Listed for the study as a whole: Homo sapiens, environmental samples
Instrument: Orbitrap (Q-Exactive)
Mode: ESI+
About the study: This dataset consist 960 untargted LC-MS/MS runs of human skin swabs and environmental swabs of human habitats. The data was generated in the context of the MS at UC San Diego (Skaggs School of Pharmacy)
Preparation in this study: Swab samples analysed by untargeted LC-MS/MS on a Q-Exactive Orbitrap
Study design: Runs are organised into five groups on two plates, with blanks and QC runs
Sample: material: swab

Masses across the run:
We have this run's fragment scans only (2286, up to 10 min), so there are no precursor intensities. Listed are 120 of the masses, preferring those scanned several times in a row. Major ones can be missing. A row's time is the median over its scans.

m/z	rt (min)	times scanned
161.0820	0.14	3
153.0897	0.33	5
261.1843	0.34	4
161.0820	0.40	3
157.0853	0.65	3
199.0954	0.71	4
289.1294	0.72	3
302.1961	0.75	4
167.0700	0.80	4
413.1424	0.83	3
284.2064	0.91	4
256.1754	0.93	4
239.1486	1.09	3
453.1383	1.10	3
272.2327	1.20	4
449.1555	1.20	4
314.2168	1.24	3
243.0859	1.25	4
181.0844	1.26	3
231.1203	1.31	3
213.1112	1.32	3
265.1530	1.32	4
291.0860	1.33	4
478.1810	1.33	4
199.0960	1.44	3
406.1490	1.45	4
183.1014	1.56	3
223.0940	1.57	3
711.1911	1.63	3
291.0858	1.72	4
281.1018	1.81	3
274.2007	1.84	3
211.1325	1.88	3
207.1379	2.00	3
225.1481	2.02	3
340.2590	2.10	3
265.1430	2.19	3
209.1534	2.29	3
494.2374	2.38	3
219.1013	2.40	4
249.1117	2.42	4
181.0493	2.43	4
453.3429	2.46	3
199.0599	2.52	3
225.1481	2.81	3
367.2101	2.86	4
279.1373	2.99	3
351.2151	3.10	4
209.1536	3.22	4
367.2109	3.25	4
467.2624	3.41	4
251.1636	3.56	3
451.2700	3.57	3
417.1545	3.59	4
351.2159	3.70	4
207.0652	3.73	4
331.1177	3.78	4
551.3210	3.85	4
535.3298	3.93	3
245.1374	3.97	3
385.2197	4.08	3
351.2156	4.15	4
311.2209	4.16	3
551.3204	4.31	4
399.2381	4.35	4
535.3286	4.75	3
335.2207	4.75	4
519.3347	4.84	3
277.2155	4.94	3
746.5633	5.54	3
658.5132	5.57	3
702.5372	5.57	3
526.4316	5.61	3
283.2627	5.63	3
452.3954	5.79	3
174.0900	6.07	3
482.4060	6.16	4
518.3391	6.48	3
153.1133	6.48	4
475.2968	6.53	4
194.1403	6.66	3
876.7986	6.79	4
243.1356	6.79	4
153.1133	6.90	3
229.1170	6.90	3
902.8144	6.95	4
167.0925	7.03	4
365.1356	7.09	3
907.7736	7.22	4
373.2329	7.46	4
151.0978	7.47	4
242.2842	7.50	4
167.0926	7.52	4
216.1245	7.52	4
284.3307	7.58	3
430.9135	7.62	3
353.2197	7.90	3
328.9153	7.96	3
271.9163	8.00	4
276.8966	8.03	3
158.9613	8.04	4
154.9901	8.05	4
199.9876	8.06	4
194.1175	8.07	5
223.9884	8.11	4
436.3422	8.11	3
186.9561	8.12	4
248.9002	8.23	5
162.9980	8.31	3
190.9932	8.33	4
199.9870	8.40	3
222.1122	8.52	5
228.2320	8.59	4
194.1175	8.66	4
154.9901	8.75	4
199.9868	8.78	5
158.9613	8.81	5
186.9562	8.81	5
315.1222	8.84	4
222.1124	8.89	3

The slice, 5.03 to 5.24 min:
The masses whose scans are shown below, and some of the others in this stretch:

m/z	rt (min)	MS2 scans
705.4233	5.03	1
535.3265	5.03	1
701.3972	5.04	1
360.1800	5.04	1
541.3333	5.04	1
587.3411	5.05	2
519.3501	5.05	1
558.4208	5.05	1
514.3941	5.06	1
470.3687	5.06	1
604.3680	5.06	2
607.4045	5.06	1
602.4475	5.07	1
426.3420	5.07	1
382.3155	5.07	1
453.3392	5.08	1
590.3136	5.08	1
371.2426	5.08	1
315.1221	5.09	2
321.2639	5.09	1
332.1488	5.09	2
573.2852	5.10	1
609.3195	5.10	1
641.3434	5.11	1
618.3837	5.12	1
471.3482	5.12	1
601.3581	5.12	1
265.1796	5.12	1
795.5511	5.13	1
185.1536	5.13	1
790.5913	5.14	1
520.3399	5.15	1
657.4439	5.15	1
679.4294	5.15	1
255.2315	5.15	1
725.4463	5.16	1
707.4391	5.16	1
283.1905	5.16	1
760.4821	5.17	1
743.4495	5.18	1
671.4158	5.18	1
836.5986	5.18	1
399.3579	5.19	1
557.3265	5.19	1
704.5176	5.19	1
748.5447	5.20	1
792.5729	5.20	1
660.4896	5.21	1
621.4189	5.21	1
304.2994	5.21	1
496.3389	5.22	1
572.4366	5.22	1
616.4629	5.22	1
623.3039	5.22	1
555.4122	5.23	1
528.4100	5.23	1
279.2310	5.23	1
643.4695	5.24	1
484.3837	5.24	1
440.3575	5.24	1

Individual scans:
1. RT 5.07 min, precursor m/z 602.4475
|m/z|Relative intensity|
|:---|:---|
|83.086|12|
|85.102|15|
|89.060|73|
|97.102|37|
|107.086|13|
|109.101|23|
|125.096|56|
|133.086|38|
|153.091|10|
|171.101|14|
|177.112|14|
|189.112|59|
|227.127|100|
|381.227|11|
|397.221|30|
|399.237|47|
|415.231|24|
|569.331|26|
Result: Tentative composition C29H64NO11+. Confidence 0.63.
Annotated peaks: m/z 83.086 C6H11+; m/z 85.102 C6H13+; m/z 89.060 C4H9O2+; m/z 97.102 C7H13+; m/z 107.086 C8H11+; m/z 109.101 C8H13+; m/z 133.086 C6H13O3+; m/z 153.091 C9H13O2+; m/z 171.101 C9H15O3+; m/z 177.112 C8H17O4+; m/z 189.112 C9H17O4+; m/z 227.127 C12H19O4+
Ranked candidates for C29H60O11 [M+NH4]+: 38% CCCCCCCCCOCCOCCOCCOCCOCCOCCOCCOCCOCCOCCO; 62% none of these

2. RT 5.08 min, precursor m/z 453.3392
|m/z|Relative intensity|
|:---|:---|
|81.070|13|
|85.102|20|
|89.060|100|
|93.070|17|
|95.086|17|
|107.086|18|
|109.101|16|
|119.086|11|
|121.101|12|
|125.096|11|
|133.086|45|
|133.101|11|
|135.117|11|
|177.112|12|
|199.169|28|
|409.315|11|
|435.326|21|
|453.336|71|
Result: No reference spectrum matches. No confident formula. Small ions: 135.117 C10H15+, 133.101 C10H13+, 133.086 C6H13O3+, 119.086 C9H11+, 109.101 C8H13+, 107.086 C8H11+, 95.086 C7H11+, 93.070 C7H9+, 89.060 C4H9O2+, 85.102 C6H13+, 81.070 C6H9+. Possible markers: 133.086 (polyethylene glycol unit), 89.060 (polyethylene glycol unit).

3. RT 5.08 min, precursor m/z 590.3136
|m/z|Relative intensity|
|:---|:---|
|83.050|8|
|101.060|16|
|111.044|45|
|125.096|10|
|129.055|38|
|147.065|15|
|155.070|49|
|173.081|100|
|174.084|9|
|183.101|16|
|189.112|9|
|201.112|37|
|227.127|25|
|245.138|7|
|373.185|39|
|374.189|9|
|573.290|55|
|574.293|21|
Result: Ion C28H48NO12+, likely [M+NH4]+ of C28H44O12; structure open. Confidence 0.96.
Annotated peaks: m/z 83.050 C5H7O+; m/z 101.060 C5H9O2+; m/z 111.044 C6H7O2+; m/z 129.055 C6H9O3+; m/z 147.065 C6H11O4+; m/z 155.070 C8H11O3+; m/z 173.081 C8H13O4+; m/z 183.101 C10H15O3+; m/z 189.112 C9H17O4+; m/z 201.112 C10H17O4+; m/z 227.127 C12H19O4+; m/z 245.138 C12H21O5+; m/z 373.185 C18H29O8+; m/z 573.290 C28H45O12+ (loss of NH3)

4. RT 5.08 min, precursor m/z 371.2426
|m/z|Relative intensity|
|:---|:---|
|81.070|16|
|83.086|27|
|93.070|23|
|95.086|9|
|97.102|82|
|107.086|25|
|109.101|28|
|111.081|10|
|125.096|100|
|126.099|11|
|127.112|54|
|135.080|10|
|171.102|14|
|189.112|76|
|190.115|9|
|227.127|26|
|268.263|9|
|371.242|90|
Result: Ion C20H35O6+, likely [M+H]+ of C20H34O6; structure open. Confidence 0.82.
Annotated peaks: m/z 81.070 C6H9+; m/z 83.086 C6H11+; m/z 93.070 C7H9+; m/z 95.086 C7H11+; m/z 97.102 C7H13+; m/z 107.086 C8H11+; m/z 109.101 C8H13+; m/z 111.081 C7H11O+; m/z 127.112 C8H15O+; m/z 171.102 C9H15O3+; m/z 189.112 C9H17O4+; m/z 227.127 C12H19O4+; m/z 371.242 precursor

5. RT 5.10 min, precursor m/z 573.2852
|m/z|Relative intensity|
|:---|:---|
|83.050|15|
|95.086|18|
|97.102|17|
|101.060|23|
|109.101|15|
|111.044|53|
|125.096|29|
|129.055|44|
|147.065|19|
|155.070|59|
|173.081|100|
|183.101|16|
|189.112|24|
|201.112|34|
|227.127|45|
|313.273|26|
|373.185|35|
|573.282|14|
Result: Appears at about the same time as scan 3, and the two masses fit one molecule, C28H44O12, as [M+NH4]+ there and [M+H]+ here. Without that clue: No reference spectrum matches. Tentative formulas, best first: C35H41O7+, score 0.49. Small ions: 129.055 C6H9O3+, 111.044 C6H7O2+, 109.101 C8H13+, 101.060 C5H9O2+, 97.102 C7H13+, 95.086 C7H11+, 83.050 C5H7O+.

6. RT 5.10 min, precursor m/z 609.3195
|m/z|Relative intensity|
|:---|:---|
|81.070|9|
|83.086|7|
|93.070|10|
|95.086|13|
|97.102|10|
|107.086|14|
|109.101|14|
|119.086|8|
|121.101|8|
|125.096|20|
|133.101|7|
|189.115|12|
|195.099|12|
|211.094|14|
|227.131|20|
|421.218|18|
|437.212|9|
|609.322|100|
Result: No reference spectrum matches. No confident formula. Small ions: 133.101 C10H13+, 119.086 C9H11+, 109.101 C8H13+, 107.086 C8H11+, 97.102 C7H13+, 95.086 C7H11+, 93.070 C7H9+, 83.086 C6H11+, 81.070 C6H9+.

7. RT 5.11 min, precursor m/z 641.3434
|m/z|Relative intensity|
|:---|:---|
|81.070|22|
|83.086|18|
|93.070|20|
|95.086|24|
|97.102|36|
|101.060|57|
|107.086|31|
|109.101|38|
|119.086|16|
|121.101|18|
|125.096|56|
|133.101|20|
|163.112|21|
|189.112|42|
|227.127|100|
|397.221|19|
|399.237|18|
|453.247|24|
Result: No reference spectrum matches. Tentative formulas, best first: C35H49N2O9+, score 0.11. Small ions: 133.101 C10H13+, 119.086 C9H11+, 109.101 C8H13+, 107.086 C8H11+, 101.060 C5H9O2+, 97.102 C7H13+, 95.086 C7H11+, 93.070 C7H9+, 83.086 C6H11+, 81.070 C6H9+.

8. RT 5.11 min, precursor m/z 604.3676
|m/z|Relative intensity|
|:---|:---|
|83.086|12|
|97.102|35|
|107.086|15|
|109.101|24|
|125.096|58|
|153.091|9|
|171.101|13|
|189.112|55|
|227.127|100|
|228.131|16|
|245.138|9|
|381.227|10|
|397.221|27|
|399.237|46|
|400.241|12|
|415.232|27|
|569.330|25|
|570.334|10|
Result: Tentative composition C30H54NO11+.
Annotated peaks: m/z 83.086 C6H11+; m/z 97.102 C7H13+; m/z 107.086 C8H11+; m/z 109.101 C8H13+; m/z 153.091 C9H13O2+; m/z 171.101 C9H15O3+; m/z 189.112 C9H17O4+; m/z 227.127 C12H19O4+; m/z 245.138 C12H21O5+; m/z 381.227 C21H33O6+; m/z 397.221 C21H33O7+; m/z 399.237 C21H35O7+; m/z 415.232 C21H35O8+; m/z 569.330 C30H49O10+ (loss of H2O + NH3)

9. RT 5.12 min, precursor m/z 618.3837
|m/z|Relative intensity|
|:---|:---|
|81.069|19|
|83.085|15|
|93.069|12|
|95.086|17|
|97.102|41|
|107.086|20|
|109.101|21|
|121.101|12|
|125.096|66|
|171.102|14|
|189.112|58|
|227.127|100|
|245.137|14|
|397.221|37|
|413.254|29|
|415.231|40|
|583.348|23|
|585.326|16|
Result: Tentative composition C31H56NO11+.
Annotated peaks: m/z 81.069 C6H9+; m/z 83.085 C6H11+; m/z 93.069 C7H9+; m/z 95.086 C7H11+; m/z 97.102 C7H13+; m/z 107.086 C8H11+; m/z 109.101 C8H13+; m/z 171.102 C9H15O3+; m/z 189.112 C9H17O4+; m/z 227.127 C12H19O4+; m/z 245.137 C12H21O5+; m/z 397.221 C21H33O7+; m/z 413.254 C22H37O7+; m/z 415.231 C21H35O8+; m/z 583.348 C31H51O10+ (loss of H2O + NH3)

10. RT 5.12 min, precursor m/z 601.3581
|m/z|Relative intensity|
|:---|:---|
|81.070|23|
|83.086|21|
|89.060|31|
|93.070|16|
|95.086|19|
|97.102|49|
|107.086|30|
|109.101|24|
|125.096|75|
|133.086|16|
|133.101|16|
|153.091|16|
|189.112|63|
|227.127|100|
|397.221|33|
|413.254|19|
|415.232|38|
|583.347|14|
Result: Tentative composition C31H53O11+. This ion alone may not settle the call. Confidence 0.79.
Annotated peaks: m/z 81.070 C6H9+; m/z 83.086 C6H11+; m/z 89.060 C4H9O2+; m/z 93.070 C7H9+; m/z 95.086 C7H11+; m/z 97.102 C7H13+; m/z 107.086 C8H11+; m/z 109.101 C8H13+; m/z 133.086 C6H13O3+; m/z 133.101 C10H13+; m/z 153.091 C9H13O2+; m/z 189.112 C9H17O4+; m/z 227.127 C12H19O4+; m/z 397.221 C21H33O7+; m/z 413.254 C22H37O7+; m/z 415.232 C21H35O8+; m/z 583.347 C31H51O10+ (loss of H2O)

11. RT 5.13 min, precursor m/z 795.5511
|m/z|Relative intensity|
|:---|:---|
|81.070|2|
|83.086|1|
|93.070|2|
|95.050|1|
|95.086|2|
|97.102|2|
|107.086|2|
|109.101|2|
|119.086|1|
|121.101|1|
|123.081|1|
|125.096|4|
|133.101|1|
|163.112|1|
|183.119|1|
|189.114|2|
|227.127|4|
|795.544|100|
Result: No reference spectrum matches. No confident formula. Small ions: 133.101 C10H13+, 119.086 C9H11+, 109.101 C8H13+, 107.086 C8H11+, 97.102 C7H13+, 95.086 C7H11+, 95.050 C6H7O+, 93.070 C7H9+, 83.086 C6H11+, 81.070 C6H9+.

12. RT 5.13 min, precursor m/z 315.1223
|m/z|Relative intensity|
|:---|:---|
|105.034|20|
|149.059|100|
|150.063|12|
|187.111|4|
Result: Likely Diethylene glycol dibenzoate, O=C(OCCOCCOC(=O)c1ccccc1)c1ccccc1 or a close isomer (C18H18O5, [M+H]+). Confidence 0.89.
Annotated peaks: m/z 105.034 C7H5O+; m/z 149.059 C9H9O2+; m/z 187.111 C13H15O+
Ranked candidates for C18H18O5 [M+H]+: 42% Diethylene glycol dibenzoate, O=C(OCCOCCOC(=O)c1ccccc1)c1ccccc1; 58% none of these

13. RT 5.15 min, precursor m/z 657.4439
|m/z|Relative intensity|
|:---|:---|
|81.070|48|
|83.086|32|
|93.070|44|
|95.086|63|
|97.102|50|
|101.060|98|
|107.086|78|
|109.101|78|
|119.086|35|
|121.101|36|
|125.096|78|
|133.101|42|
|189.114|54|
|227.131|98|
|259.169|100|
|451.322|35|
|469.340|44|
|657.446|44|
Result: Tentatively CCCCCCCCCC(=O)OCCOCCOCCOCCOCCOCCOCCOCCOCCOCCOCCO (C32H64O13, [M+H]+). This scan alone may not settle the call. Confidence 0.53.
Annotated peaks: m/z 81.070 C6H9+; m/z 83.086 C6H11+; m/z 93.070 C7H9+; m/z 95.086 C7H11+; m/z 97.102 C7H13+; m/z 101.060 C5H9O2+; m/z 107.086 C8H11+; m/z 109.101 C8H13+; m/z 119.086 C9H11+; m/z 133.101 C10H13+; m/z 259.169 C17H23O2+; m/z 469.340 C23H49O9+; m/z 657.446 precursor
Ranked candidates for C32H64O13 [M+H]+: 53% CCCCCCCCCC(=O)OCCOCCOCCOCCOCCOCCOCCOCCOCCOCCOCCO; 47% none of these

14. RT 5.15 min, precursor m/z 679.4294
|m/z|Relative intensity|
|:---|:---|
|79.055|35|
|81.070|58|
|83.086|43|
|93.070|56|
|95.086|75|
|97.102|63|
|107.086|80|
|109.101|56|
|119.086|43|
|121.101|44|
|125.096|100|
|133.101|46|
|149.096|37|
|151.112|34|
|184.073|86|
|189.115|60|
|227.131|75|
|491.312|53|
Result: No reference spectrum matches. No confident formula. Small ions: 151.112 C10H15O+, 149.096 C10H13O+, 133.101 C10H13+, 119.086 C9H11+, 109.101 C8H13+, 107.086 C8H11+, 97.102 C7H13+, 95.086 C7H11+, 93.070 C7H9+, 83.086 C6H11+, 81.070 C6H9+, 79.055 C6H7+.

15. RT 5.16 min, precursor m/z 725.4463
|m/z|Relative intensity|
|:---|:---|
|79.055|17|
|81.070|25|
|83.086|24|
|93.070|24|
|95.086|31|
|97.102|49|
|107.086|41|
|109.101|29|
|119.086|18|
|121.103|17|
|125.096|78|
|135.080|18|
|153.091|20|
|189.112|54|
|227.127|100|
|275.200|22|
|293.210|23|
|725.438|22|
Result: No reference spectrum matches. Tentative formulas, best first: C39H65O12+, score 0.83. Top candidate: [M+H]+ of C39H64O12. If C39H65O12+: peaks explained: 293.210 C18H29O3+, 275.200 C18H27O2+, 227.127 C12H19O4+, 189.112 C9H17O4+, 153.091 C9H13O2+, 119.086 C9H11+, 109.101 C8H13+, 107.086 C8H11+, 97.102 C7H13+, 95.086 C7H11+, 93.070 C7H9+, 83.086 C6H11+, 81.070 C6H9+, 79.055 C6H7+.

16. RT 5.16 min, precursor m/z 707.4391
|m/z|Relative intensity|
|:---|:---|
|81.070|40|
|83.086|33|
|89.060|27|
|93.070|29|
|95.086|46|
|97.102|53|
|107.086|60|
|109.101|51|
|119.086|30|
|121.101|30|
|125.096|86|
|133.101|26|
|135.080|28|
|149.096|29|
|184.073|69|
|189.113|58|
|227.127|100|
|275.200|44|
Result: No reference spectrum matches. Tentative formulas, best first: C39H63O11+, score 0.12. Small ions: 149.096 C10H13O+, 133.101 C10H13+, 119.086 C9H11+, 109.101 C8H13+, 107.086 C8H11+, 97.102 C7H13+, 95.086 C7H11+, 93.070 C7H9+, 89.060 C4H9O2+, 83.086 C6H11+, 81.070 C6H9+. Possible markers: 89.060 (polyethylene glycol unit).

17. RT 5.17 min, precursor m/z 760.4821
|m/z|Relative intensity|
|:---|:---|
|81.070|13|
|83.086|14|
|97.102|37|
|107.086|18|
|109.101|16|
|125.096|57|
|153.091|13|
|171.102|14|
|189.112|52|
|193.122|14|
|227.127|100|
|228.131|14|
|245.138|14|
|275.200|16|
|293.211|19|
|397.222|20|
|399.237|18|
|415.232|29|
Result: Ion C39H70NO13+, likely [M+NH4]+ of C39H66O13; structure open. Confidence 0.88.
Annotated peaks: m/z 81.070 C6H9+; m/z 83.086 C6H11+; m/z 97.102 C7H13+; m/z 107.086 C8H11+; m/z 109.101 C8H13+; m/z 153.091 C9H13O2+; m/z 171.102 C9H15O3+; m/z 189.112 C9H17O4+; m/z 193.122 C12H17O2+; m/z 227.127 C12H19O4+; m/z 245.138 C12H21O5+; m/z 275.200 C18H27O2+; m/z 293.211 C18H29O3+; m/z 397.222 C21H33O7+; m/z 399.237 C21H35O7+; m/z 415.232 C21H35O8+

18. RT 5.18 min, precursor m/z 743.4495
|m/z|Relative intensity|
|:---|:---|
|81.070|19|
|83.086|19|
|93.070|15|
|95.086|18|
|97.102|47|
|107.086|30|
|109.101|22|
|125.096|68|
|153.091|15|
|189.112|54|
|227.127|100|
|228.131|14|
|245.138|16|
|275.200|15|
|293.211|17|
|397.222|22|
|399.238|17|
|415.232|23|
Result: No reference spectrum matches. Tentative formulas, best first: C46H63O8+, score 0.34. Small ions: 109.101 C8H13+, 107.086 C8H11+, 97.102 C7H13+, 95.086 C7H11+, 93.070 C7H9+, 83.086 C6H11+, 81.070 C6H9+.

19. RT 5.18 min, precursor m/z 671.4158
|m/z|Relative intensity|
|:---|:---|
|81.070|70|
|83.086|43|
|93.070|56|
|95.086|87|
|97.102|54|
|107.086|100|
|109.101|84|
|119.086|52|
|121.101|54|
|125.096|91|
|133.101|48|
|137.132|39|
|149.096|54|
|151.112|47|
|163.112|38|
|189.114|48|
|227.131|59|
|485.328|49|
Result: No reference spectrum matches. No confident formula. Small ions: 149.096 C10H13O+, 137.132 C10H17+, 133.101 C10H13+, 119.086 C9H11+, 109.101 C8H13+, 107.086 C8H11+, 97.102 C7H13+, 95.086 C7H11+, 93.070 C7H9+, 83.086 C6H11+, 81.070 C6H9+.

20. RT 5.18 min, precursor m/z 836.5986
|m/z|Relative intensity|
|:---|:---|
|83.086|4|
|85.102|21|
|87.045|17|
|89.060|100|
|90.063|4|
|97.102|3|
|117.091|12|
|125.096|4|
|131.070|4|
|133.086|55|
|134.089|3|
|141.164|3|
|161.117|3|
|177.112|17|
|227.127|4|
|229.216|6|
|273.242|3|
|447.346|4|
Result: Tentatively CCCCCCCCCCOCCOCCOCCOCCOCCOCCOCCOCCOCCOCCOCCOCCOCCOCCOCCO or a related isomer (C40H82O16, [M+NH4]+). Confidence 0.52. Class: Organooxygen compounds.
Annotated peaks: m/z 83.086 C6H11+; m/z 85.102 C6H13+; m/z 87.045 C4H7O2+; m/z 89.060 C4H9O2+; m/z 117.091 C6H13O2+; m/z 131.070 C6H11O3+; m/z 133.086 C6H13O3+; m/z 177.112 C8H17O4+; m/z 227.127 C12H19O4+; m/z 229.216 C14H29O2+
Ranked candidates for C40H82O16 [M+NH4]+: 43% CCCCCCCCCCOCCOCCOCCOCCOCCOCCOCCOCCOCCOCCOCCOCCOCCOCCOCCO; 57% none of these

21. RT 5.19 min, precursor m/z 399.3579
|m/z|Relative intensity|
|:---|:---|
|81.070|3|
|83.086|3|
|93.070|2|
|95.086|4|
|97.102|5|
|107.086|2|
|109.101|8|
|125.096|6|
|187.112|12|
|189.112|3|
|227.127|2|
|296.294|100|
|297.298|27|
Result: Likely pendecamaine, CCCCCCCCCCCCCCCC(=O)NCCC[N+](C)(C)CC(=O)[O-] or a close isomer (C23H46N2O3, [M+H]+). Confidence 0.79. Class: Carboxylic acids and derivatives.
Annotated peaks: m/z 97.102 C7H13+; m/z 109.101 C8H13+; m/z 187.112 C13H15O+; m/z 296.294 C19H38NO+

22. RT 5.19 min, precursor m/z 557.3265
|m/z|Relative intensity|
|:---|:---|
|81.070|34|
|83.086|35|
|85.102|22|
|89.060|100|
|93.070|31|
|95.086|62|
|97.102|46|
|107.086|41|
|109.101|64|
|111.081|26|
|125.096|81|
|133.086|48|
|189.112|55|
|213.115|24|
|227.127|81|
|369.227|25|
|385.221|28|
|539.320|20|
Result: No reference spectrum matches. No confident formula. Small ions: 133.086 C6H13O3+, 111.081 C7H11O+, 109.101 C8H13+, 107.086 C8H11+, 97.102 C7H13+, 95.086 C7H11+, 93.070 C7H9+, 89.060 C4H9O2+, 85.102 C6H13+, 83.086 C6H11+, 81.070 C6H9+. Possible markers: 133.086 (polyethylene glycol unit), 89.060 (polyethylene glycol unit).

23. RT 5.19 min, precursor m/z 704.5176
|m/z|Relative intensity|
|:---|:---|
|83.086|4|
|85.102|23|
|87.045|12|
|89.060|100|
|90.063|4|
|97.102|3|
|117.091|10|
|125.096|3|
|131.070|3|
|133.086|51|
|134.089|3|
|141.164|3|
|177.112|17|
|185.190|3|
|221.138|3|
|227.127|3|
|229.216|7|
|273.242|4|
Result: Tentatively CCCCCCCCCCOCCOCCOCCOCCOCCOCCOCCOCCOCCOCCOCCOCCO or a related isomer (C34H70O13, [M+NH4]+). Confidence 0.54.
Annotated peaks: m/z 83.086 C6H11+; m/z 85.102 C6H13+; m/z 87.045 C4H7O2+; m/z 89.060 C4H9O2+; m/z 117.091 C6H13O2+; m/z 133.086 C6H13O3+; m/z 177.112 C8H17O4+; m/z 229.216 C14H29O2+; m/z 273.242 C16H33O3+

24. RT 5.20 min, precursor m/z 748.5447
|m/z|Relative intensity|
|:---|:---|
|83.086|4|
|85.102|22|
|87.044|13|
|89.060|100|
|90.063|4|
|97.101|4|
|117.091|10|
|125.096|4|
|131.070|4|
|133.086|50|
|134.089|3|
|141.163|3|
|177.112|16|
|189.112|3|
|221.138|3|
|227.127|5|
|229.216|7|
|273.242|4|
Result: Tentative composition C36H78NO14+. This scan alone may not settle the call. Confidence 0.73.
Annotated peaks: m/z 83.086 C6H11+; m/z 85.102 C6H13+; m/z 87.044 C4H7O2+; m/z 89.060 C4H9O2+; m/z 117.091 C6H13O2+; m/z 133.086 C6H13O3+; m/z 177.112 C8H17O4+; m/z 227.127 C12H19O4+; m/z 229.216 C14H29O2+
Ranked candidates for C36H74O14 [M+NH4]+: 24% CCCCCCCCCCOCCOCCOCCOCCOCCOCCOCCOCCOCCOCCOCCOCCOCCO; 76% none of these

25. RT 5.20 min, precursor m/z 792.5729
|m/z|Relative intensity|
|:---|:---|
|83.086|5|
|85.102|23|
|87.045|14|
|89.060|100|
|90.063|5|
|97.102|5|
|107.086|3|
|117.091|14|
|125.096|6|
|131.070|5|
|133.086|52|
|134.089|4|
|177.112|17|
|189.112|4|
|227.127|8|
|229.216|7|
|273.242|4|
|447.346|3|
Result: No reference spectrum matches. No confident formula. Small ions: 133.086 C6H13O3+, 117.091 C6H13O2+, 89.060 C4H9O2+, 87.045 C4H7O2+, 85.102 C6H13+, 83.086 C6H11+. Possible markers: 133.086 (polyethylene glycol unit), 89.060 (polyethylene glycol unit).

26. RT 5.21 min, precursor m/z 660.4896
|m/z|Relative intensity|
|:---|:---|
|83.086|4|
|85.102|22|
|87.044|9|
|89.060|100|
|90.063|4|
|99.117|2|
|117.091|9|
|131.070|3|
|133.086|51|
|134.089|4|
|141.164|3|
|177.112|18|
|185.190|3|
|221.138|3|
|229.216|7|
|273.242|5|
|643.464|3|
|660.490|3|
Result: Tentatively CCCCCCCCCCOCCOCCOCCOCCOCCOCCOCCOCCOCCOCCOCCO or a related isomer (C32H66O12, [M+NH4]+). Confidence 0.58. Class: Organooxygen compounds.
Annotated peaks: m/z 85.102 C6H13+; m/z 87.044 C4H7O2+; m/z 89.060 C4H9O2+; m/z 117.091 C6H13O2+; m/z 133.086 C6H13O3+; m/z 177.112 C8H17O4+; m/z 229.216 C14H29O2+; m/z 273.242 C16H33O3+; m/z 660.490 precursor

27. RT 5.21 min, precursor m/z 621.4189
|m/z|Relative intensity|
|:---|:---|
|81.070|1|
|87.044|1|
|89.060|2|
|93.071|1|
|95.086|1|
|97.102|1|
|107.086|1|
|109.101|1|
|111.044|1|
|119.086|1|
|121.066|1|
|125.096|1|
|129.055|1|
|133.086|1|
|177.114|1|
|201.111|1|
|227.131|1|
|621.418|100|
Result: Tentatively CCCCCCCCCCOCCOCCOCCOCCOCCOCCOCCOCCOCCOCCO or a related isomer (C30H62O11, [M+Na]+). Confidence 0.51. Class: Organooxygen compounds. This ion alone may not settle the call.
Annotated peaks: m/z 81.070 C6H9+; m/z 87.044 C4H7O2+; m/z 89.060 C4H9O2+; m/z 95.086 C7H11+; m/z 97.102 C7H13+; m/z 107.086 C8H11+; m/z 109.101 C8H13+; m/z 111.044 C6H7O2+; m/z 119.086 C9H11+; m/z 129.055 C6H9O3+; m/z 133.086 C6H13O3+; m/z 201.111 C10H17O4+; m/z 621.418 precursor

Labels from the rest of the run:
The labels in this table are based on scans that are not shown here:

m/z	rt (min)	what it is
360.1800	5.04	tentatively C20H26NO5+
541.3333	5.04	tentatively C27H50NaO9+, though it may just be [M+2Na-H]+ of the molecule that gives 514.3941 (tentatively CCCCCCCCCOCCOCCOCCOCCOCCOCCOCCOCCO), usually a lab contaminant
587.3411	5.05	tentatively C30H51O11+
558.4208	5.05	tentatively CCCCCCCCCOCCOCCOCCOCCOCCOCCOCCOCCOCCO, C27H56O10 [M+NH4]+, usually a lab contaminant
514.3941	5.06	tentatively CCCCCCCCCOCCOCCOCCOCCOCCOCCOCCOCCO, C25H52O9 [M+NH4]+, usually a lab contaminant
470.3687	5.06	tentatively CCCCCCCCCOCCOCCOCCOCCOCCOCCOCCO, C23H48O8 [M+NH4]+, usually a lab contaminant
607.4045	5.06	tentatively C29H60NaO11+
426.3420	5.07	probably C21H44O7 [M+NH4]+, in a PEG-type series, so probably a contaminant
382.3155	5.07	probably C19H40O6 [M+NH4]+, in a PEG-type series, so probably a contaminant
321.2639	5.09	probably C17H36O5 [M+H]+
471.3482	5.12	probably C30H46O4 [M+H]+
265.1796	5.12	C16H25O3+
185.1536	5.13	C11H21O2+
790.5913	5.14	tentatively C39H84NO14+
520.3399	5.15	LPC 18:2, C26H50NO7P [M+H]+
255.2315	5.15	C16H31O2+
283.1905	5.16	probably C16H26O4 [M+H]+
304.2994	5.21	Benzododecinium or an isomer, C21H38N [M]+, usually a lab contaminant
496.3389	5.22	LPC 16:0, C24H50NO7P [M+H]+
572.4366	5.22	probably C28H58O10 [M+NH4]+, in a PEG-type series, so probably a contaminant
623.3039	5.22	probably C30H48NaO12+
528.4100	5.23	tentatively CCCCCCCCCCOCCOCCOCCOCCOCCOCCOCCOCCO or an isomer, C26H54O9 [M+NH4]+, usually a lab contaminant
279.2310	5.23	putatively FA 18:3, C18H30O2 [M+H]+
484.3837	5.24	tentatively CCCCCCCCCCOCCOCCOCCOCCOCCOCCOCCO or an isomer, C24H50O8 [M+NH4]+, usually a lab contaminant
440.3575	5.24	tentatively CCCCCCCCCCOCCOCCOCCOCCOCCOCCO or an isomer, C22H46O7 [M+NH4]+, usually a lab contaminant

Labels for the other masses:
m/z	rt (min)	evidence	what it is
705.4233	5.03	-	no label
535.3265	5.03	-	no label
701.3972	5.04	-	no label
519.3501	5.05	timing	probably [M+Na]+ of the molecule that gives 514.3941 (tentatively CCCCCCCCCOCCOCCOCCOCCOCCOCCOCCOCCO), usually a lab contaminant
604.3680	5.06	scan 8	tentatively C30H54NO11+
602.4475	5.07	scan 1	tentatively C29H64NO11+, in a PEG-type series, so probably a contaminant
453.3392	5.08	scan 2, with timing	probably [M+H-H2O]+ of the molecule that gives 471.3482 (C30H46O4)
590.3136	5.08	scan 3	probably C28H44O12 [M+NH4]+
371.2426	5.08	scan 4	probably C20H34O6 [M+H]+
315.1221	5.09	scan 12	likely Diethylene glycol dibenzoate or an isomer, C18H18O5 [M+H]+, usually a lab contaminant
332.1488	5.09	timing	probably [M+NH4]+ of the molecule that gives 315.1221 (likely Diethylene glycol dibenzoate or an isomer), usually a lab contaminant
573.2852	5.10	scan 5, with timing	probably [M+H]+ of the molecule that gives 590.3136 (C28H44O12)
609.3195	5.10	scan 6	no label
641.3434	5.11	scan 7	no label
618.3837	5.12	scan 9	tentatively C31H56NO11+
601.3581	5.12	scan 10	tentatively C31H53O11+
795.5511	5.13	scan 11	no label
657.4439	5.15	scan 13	tentatively CCCCCCCCCC(=O)OCCOCCOCCOCCOCCOCCOCCOCCOCCOCCOCCO, C32H64O13 [M+H]+, usually a lab contaminant
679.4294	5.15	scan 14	no label
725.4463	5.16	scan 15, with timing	probably [M+K]+ of the molecule that gives 704.5176 (C34H70O13), usually a lab contaminant
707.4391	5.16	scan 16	no label
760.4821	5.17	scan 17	probably C39H66O13 [M+NH4]+
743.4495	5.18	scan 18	no label
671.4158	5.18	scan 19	no label
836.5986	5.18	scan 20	tentatively CCCCCCCCCCOCCOCCOCCOCCOCCOCCOCCOCCOCCOCCOCCOCCOCCOCCOCCO or an isomer, C40H82O16 [M+NH4]+, usually a lab contaminant
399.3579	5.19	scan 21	likely pendecamaine or an isomer, C23H46N2O3 [M+H]+, usually a lab contaminant
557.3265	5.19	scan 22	no label
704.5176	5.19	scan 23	tentatively CCCCCCCCCCOCCOCCOCCOCCOCCOCCOCCOCCOCCOCCOCCOCCO or an isomer, C34H70O13 [M+NH4]+, usually a lab contaminant
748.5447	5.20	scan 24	tentatively C36H78NO14+, in a PEG-type series, so probably a contaminant
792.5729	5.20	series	probably an ethoxylated polymer, in a series with steps of C2H4O
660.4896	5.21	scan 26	tentatively CCCCCCCCCCOCCOCCOCCOCCOCCOCCOCCOCCOCCOCCOCCO or an isomer, C32H66O12 [M+NH4]+, usually a lab contaminant
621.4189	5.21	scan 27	tentatively CCCCCCCCCCOCCOCCOCCOCCOCCOCCOCCOCCOCCOCCO or an isomer, C30H62O11 [M+Na]+, usually a lab contaminant
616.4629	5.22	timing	probably [M+NH4]+ of the molecule that gives 621.4189 (tentatively CCCCCCCCCCOCCOCCOCCOCCOCCOCCOCCOCCOCCOCCO or an isomer), usually a lab contaminant
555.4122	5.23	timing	probably [M+H]+ of the molecule that gives 572.4366 (C28H58O10), in a PEG-type series, so probably a contaminant
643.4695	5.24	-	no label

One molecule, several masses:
- At 5.06 min, 2 masses probably come from one molecule, tentatively CCCCCCCCCOCCOCCOCCOCCOCCOCCOCCOCCO (C25H52O9), usually a lab contaminant: 514.3941 [M+NH4]+ and 519.3501 [M+Na]+.
- At 5.08 min, 2 masses probably come from one molecule, C28H44O12: 590.3136 [M+NH4]+ and 573.2852 [M+H]+.
- At 5.09 min, 2 masses probably come from one molecule, likely Diethylene glycol dibenzoate or an isomer (C18H18O5), usually a lab contaminant: 315.1221 [M+H]+ and 332.1488 [M+NH4]+.
- At 5.12 min, 2 masses probably come from one molecule, C30H46O4: 471.3482 [M+H]+ and 453.3392 [M+H-H2O]+.
- At 5.19 min, 2 masses probably come from one molecule, tentatively CCCCCCCCCCOCCOCCOCCOCCOCCOCCOCCOCCOCCOCCOCCOCCO or an isomer (C34H70O13), usually a lab contaminant: 704.5176 [M+NH4]+ and 725.4463 [M+K]+.
- At 5.21 min, 2 masses probably come from one molecule, tentatively CCCCCCCCCCOCCOCCOCCOCCOCCOCCOCCOCCOCCOCCO or an isomer (C30H62O11), usually a lab contaminant: 621.4189 [M+Na]+ and 616.4629 [M+NH4]+.
- At 5.22 min, 2 masses probably come from one molecule, C28H58O10, in a PEG-type series, so probably a contaminant: 572.4366 [M+NH4]+ and 555.4122 [M+H]+.